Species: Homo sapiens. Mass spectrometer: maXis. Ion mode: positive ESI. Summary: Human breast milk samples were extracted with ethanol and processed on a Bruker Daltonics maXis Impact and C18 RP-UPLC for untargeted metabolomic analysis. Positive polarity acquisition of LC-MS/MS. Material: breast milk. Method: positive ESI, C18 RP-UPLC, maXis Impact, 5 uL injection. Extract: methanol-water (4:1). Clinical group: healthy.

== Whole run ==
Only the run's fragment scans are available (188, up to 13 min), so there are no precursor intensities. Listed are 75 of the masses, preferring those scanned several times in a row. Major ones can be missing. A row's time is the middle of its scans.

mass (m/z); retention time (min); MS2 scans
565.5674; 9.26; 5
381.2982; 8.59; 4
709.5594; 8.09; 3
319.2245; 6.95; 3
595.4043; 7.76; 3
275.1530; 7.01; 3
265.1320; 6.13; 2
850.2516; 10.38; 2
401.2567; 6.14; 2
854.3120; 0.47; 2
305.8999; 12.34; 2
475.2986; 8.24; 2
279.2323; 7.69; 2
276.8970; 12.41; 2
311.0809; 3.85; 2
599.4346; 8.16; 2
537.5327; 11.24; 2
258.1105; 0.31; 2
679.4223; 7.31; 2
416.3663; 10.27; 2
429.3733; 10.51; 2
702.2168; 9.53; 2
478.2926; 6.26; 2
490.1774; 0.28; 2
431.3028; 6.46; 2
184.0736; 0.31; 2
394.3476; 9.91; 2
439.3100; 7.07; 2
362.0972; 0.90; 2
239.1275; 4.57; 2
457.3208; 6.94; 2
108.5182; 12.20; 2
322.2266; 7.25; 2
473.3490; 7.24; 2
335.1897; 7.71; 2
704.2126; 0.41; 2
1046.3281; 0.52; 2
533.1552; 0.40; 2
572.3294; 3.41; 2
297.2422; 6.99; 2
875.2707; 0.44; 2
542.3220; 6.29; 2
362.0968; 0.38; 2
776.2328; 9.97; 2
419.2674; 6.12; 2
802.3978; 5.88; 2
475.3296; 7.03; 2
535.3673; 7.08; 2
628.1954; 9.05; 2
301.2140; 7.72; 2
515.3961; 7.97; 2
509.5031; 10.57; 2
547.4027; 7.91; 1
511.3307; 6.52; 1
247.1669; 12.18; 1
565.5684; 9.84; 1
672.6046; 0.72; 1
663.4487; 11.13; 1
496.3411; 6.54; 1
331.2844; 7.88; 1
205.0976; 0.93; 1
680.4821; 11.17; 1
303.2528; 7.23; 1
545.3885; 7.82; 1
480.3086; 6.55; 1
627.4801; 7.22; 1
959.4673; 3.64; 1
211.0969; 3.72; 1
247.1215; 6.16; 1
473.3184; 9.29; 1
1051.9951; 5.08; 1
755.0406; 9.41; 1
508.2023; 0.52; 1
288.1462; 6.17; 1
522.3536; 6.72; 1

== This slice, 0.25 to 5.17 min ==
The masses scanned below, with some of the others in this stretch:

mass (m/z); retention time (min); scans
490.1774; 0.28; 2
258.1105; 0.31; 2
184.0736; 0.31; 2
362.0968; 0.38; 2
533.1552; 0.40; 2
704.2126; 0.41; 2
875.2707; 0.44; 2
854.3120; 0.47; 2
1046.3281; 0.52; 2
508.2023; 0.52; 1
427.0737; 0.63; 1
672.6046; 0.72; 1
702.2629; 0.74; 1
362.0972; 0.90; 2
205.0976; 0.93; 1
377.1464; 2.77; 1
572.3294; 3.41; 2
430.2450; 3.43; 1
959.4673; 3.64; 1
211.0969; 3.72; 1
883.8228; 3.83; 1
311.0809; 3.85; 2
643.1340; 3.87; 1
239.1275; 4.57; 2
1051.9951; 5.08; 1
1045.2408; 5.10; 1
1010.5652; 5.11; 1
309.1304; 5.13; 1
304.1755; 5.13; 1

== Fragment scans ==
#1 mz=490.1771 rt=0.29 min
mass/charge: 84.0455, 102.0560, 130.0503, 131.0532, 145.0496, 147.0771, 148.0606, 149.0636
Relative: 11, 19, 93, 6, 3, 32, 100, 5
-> Likely magnesium adduct ion: MgC17H30N4O11+.

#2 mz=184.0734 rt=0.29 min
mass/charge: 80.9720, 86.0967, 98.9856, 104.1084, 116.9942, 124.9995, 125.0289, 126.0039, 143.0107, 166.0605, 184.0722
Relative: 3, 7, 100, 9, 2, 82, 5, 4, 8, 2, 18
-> The ion is C5H15NO4P+. A better scan would help confirm this.

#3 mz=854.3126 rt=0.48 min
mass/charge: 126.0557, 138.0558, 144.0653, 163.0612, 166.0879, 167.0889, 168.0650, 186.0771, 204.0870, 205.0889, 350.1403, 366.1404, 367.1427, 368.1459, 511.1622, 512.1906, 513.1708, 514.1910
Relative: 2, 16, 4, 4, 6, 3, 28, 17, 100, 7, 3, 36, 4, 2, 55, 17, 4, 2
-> Likely formula C32H55NO25 ([M+H]+, ion C32H56NO25+). Likely class: Organooxygen compounds. A better scan would help confirm this.
Structure candidates for C32H55NO25 [M+H]+, most likely first:
- CC(=O)NC1C(OC2C(CO)OC(OC3C(CO)OC(O)C(O)C3O)C(O)C2O)OC(CO)C(OC2OC(CO)C(O)C(O)C2O)C1OC1OC(C)C(O)C(O)C1O, p=0.05
- Glycan LNFP III, CC(=O)NC1C(OC2C(O)C(CO)OC(OC3C(CO)OC(O)C(O)C3O)C2O)OC(CO)C(OC2OC(CO)C(O)C(O)C2O)C1OC1OC(C)C(O)C(O)C1O, p=0.05
- Glycan LNFP I, CC(=O)NC1C(OC2C(O)C(CO)OC(OC3C(CO)OC(O)C(O)C3O)C2O)OC(CO)C(O)C1OC1OC(CO)C(O)C(O)C1OC1OC(C)C(O)C(O)C1O, p=0.04
- Lacto-N-fucopentaose-2, CC(=O)NC1C(OC2C(O)C(CO)OC(OC(C(O)CO)C(O)C(O)C=O)C2O)OC(CO)C(OC2OC(C)C(O)C(O)C2O)C1OC1OC(CO)C(O)C(O)C1O, p=0.04
- CC(=O)NC1C(OC2C(O)C(CO)OC(OC3C(CO)OC(O)C(O)C3O)C2O)OC(CO)C(OC2OC(C)C(O)C(O)C2O)C1OC1OC(CO)C(O)C(O)C1O, p=0.03
- not listed, p=0.79
Fragment ions:
- 138.0558 C7H8NO2+
- 144.0653 C6H10NO3+
- 168.0650 C8H10NO3+
- 186.0771 C8H12NO4+
- 204.0870 C8H14NO5+
- 366.1404 C14H24NO10+

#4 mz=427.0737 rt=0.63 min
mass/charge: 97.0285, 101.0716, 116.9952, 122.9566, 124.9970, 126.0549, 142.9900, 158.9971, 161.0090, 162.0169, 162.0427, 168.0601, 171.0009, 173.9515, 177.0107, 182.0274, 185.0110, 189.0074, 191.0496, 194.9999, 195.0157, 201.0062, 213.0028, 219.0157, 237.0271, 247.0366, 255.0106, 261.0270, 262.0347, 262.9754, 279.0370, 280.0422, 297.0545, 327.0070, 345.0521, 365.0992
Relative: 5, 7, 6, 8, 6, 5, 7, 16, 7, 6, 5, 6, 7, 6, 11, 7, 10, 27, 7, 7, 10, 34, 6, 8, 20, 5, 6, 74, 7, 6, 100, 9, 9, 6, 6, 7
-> Small ions: 126.0549 C6H8NO2+, 101.0716 C4H9N2O+, 97.0285 C5H5O2+. Candidate ion formulas, none certain: C12H17N6NaO8P+, score 0.44; C16H19N4O6S2+, score 0.29. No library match.

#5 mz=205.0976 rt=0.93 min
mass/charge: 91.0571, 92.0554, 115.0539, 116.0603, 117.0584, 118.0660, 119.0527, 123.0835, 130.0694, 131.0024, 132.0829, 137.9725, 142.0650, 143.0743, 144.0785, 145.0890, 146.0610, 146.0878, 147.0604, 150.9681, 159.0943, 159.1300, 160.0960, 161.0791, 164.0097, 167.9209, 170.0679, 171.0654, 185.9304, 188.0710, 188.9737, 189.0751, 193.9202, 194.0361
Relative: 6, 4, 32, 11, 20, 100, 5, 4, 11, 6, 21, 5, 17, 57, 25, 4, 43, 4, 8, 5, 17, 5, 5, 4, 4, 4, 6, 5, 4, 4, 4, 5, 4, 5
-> Likely formula C11H12N2O2 ([M+H]+, ion C11H13N2O2+). A better scan would help confirm this.
Fragment ions:
- 115.0539 C9H7+ (loss of C2H6N2O2)
- 118.0660 C8H8N+ (loss of C3H5NO2)
- 142.0650 C10H8N+ (loss of CH5NO2)
- 146.0610 C9H8NO+ (loss of C2H5NO)

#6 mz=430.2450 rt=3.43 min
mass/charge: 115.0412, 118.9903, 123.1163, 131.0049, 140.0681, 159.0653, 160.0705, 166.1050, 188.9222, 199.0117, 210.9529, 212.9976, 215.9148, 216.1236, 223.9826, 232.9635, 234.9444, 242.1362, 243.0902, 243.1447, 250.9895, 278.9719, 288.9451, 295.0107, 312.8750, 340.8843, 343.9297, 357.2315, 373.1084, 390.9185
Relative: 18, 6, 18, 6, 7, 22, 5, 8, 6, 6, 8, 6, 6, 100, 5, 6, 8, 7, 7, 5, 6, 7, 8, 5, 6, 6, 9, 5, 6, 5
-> Best ion formula, uncertain: C21H36NO8+. A better scan would help confirm this.
Fragment ions:
- 115.0412 C8H5N+•
- 123.1163 C9H15+
- 159.0653 C7H11O4+
- 216.1236 C10H18NO4+

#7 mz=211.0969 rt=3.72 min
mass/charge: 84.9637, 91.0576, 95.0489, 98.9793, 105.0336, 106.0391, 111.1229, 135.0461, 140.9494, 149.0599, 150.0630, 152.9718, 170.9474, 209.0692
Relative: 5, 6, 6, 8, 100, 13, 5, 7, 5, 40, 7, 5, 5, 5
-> [M+H]+ of C11H14O4; best candidate, uncertain: 2-(2-Hydroxyethoxy)ethyl benzoate, O=C(OCCOCCO)c1ccccc1. Likely class: Benzene and substituted derivatives. A better scan would help confirm this.
Structure candidates for C11H14O4 [M+H]+, most likely first:
- 2-(2-Hydroxyethoxy)ethyl benzoate, O=C(OCCOCCO)c1ccccc1, p=0.65
- not listed, p=0.35
Fragment ions:
- 95.0489 C6H7O+
- 105.0336 C7H5O+
- 149.0599 C9H9O2+ (loss of C2H6O2)

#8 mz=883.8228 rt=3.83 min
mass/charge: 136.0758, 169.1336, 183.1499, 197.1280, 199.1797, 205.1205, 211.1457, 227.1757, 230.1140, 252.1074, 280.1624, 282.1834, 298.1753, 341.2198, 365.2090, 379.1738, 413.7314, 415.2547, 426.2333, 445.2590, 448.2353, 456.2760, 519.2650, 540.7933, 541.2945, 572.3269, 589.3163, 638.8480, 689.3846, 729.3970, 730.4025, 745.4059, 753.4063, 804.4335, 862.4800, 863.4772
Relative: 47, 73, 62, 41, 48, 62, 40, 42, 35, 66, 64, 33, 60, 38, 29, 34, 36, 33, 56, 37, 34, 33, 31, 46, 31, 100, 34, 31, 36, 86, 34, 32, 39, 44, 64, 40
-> Small ions: 169.1336 C9H17N2O+, 136.0758 C8H10NO+. No confident formula. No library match.

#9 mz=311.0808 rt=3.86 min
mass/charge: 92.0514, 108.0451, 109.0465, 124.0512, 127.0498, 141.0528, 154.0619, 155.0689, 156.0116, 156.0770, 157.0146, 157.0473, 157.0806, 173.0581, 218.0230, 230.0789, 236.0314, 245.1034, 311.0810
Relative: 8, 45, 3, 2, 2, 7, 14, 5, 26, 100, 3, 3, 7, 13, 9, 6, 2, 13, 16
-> Likely Sulfadimethoxine, COc1cc(NS(=O)(=O)c2ccc(N)cc2)nc(OC)n1 (C12H14N4O4S, [M+H]+).
Structure candidates for C12H14N4O4S [M+H]+, most likely first:
- Sulfadimethoxine, COc1cc(NS(=O)(=O)c2ccc(N)cc2)nc(OC)n1, p=0.78
- sulphamoprine, COc1cc(OC)nc(NS(=O)(=O)c2ccc(N)cc2)n1, p=0.09
- Sulfadoxine, COc1ncnc(NS(=O)(=O)c2ccc(N)cc2)c1OC, p=0.05
- not listed, p=0.08
Fragment ions:
- 108.0451 C6H6NO+
- 154.0619 C6H8N3O2+ (*Nc1cc(OC)nc(OC)n1)
- 156.0116 C6H6NO2S+ (*S(=O)(=O)c1ccc(N)cc1)
- 156.0770 C6H10N3O2+ (*Nc1cc(OC)nc(OC)n1)
- 173.0581 C9H7N3O+•
- 218.0230 C6H8N3O4S+ (*S(=O)(=O)Nc1cc(OC)nc(OC)n1)
- 245.1034 C12H13N4O2+ (loss of H2O2S)
- 311.0810 precursor

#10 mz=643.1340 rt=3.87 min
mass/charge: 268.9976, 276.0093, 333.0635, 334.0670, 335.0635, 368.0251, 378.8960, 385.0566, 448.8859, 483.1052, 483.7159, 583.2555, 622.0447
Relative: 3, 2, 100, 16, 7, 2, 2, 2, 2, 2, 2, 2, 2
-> Elutes with scan 9, and together they fit one molecule, C12H14N4O4S, as [M+H]+ there and [2M+Na]+ here. So this ion is probably C24H28N8NaO8S2+.

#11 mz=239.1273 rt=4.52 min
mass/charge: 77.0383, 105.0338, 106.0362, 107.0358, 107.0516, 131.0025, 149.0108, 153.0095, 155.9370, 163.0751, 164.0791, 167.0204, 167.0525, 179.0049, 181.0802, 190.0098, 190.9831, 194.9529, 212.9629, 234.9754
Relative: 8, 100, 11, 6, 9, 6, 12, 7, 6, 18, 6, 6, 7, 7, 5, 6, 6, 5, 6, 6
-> Likely formula C13H18O4 ([M+H]+, ion C13H19O4+). Likely class: Benzene and substituted derivatives. A better scan would help confirm this.
Structure candidates for C13H18O4 [M+H]+, most likely first:
- 1-(2-hydroxypropoxy)propan-2-yl benzoate, CC(O)COCC(C)OC(=O)c1ccccc1, p=0.06
- 2-(2-hydroxypropoxy)propyl benzoate, CC(O)COC(C)COC(=O)c1ccccc1, p=0.05
- 3-(3-hydroxypropoxy)propyl benzoate, O=C(OCCCOCCCO)c1ccccc1, p=0.04
- not listed, p=0.85
Fragment ions:
- 77.0383 C6H5+
- 105.0338 C7H5O+
- 163.0751 C10H11O2+ (loss of C3H8O2)

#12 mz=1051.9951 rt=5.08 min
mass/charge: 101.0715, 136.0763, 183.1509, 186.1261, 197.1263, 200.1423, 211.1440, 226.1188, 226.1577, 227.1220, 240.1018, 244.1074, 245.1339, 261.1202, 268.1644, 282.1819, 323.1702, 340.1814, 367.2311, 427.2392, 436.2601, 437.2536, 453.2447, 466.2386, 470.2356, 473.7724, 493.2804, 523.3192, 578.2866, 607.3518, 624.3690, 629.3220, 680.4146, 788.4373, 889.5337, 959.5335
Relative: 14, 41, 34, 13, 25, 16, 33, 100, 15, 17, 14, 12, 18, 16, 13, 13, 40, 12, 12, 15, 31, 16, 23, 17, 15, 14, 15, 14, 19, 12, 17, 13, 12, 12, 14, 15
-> Small ions: 136.0763 C8H10NO+, 101.0715 C4H9N2O+. No confident formula. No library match.

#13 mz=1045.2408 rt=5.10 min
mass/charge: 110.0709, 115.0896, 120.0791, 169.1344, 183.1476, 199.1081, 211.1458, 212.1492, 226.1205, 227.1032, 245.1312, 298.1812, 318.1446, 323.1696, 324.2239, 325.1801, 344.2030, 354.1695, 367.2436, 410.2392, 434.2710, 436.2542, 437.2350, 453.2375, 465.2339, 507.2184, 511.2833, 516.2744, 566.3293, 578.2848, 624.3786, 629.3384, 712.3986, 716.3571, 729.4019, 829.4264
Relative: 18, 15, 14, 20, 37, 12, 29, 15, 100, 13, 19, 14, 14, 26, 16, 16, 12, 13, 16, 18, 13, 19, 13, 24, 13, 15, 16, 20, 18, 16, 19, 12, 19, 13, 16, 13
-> Small ions: 169.1344 C9H17N2O+, 110.0709 C5H8N3+. No confident formula. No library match.

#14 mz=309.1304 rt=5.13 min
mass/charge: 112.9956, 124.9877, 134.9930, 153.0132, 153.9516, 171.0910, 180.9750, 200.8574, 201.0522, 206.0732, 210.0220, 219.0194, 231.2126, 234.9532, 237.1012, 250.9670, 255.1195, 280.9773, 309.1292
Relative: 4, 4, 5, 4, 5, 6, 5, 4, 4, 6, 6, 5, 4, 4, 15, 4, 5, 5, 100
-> Best ion formula, uncertain: C14H22NaO6+. This ion alone may not settle the call.

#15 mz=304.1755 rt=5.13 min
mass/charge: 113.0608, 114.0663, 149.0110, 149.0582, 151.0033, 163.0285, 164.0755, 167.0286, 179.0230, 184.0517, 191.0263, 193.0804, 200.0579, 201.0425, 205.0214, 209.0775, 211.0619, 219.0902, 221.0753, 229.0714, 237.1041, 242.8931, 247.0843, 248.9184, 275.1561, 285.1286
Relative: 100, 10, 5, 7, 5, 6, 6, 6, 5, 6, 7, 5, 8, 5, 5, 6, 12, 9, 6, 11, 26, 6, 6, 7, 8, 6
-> The ion is C14H26NO6+. A better scan would help confirm this.

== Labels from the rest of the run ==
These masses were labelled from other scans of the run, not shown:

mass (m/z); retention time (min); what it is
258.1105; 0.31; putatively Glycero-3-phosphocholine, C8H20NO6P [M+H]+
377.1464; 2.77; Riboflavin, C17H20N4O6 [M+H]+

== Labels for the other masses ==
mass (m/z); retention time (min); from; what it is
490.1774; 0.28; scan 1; probably a magnesium adduct ion
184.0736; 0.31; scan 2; probably C5H15NO4P+
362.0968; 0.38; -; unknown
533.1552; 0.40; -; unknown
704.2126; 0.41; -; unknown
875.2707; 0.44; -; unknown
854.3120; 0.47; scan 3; probably C32H55NO25 [M+H]+
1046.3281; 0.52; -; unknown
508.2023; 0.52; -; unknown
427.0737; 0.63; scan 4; unknown
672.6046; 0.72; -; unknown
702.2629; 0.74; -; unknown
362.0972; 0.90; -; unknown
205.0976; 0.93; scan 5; probably C11H12N2O2 [M+H]+
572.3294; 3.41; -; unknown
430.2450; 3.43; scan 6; tentatively C21H36NO8+
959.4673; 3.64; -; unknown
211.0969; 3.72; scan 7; tentatively 2-(2-Hydroxyethoxy)ethyl benzoate, C11H14O4 [M+H]+, usually a lab contaminant
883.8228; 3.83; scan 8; unknown
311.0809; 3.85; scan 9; likely Sulfadimethoxine, C12H14N4O4S [M+H]+, often an added standard
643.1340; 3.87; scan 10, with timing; probably [2M+Na]+ of the molecule that gives 311.0809 (likely Sulfadimethoxine), often an added standard
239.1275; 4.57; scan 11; probably C13H18O4 [M+H]+
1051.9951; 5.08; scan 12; unknown
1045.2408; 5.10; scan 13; unknown
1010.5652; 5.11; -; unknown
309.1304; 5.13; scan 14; tentatively C14H22NaO6+
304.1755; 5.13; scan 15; probably C14H26NO6+

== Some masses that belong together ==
- At 3.85 min, 2 masses probably come from one molecule, likely Sulfadimethoxine (C12H14N4O4S), often an added standard: 311.0809 [M+H]+ and 643.1340 [2M+Na]+.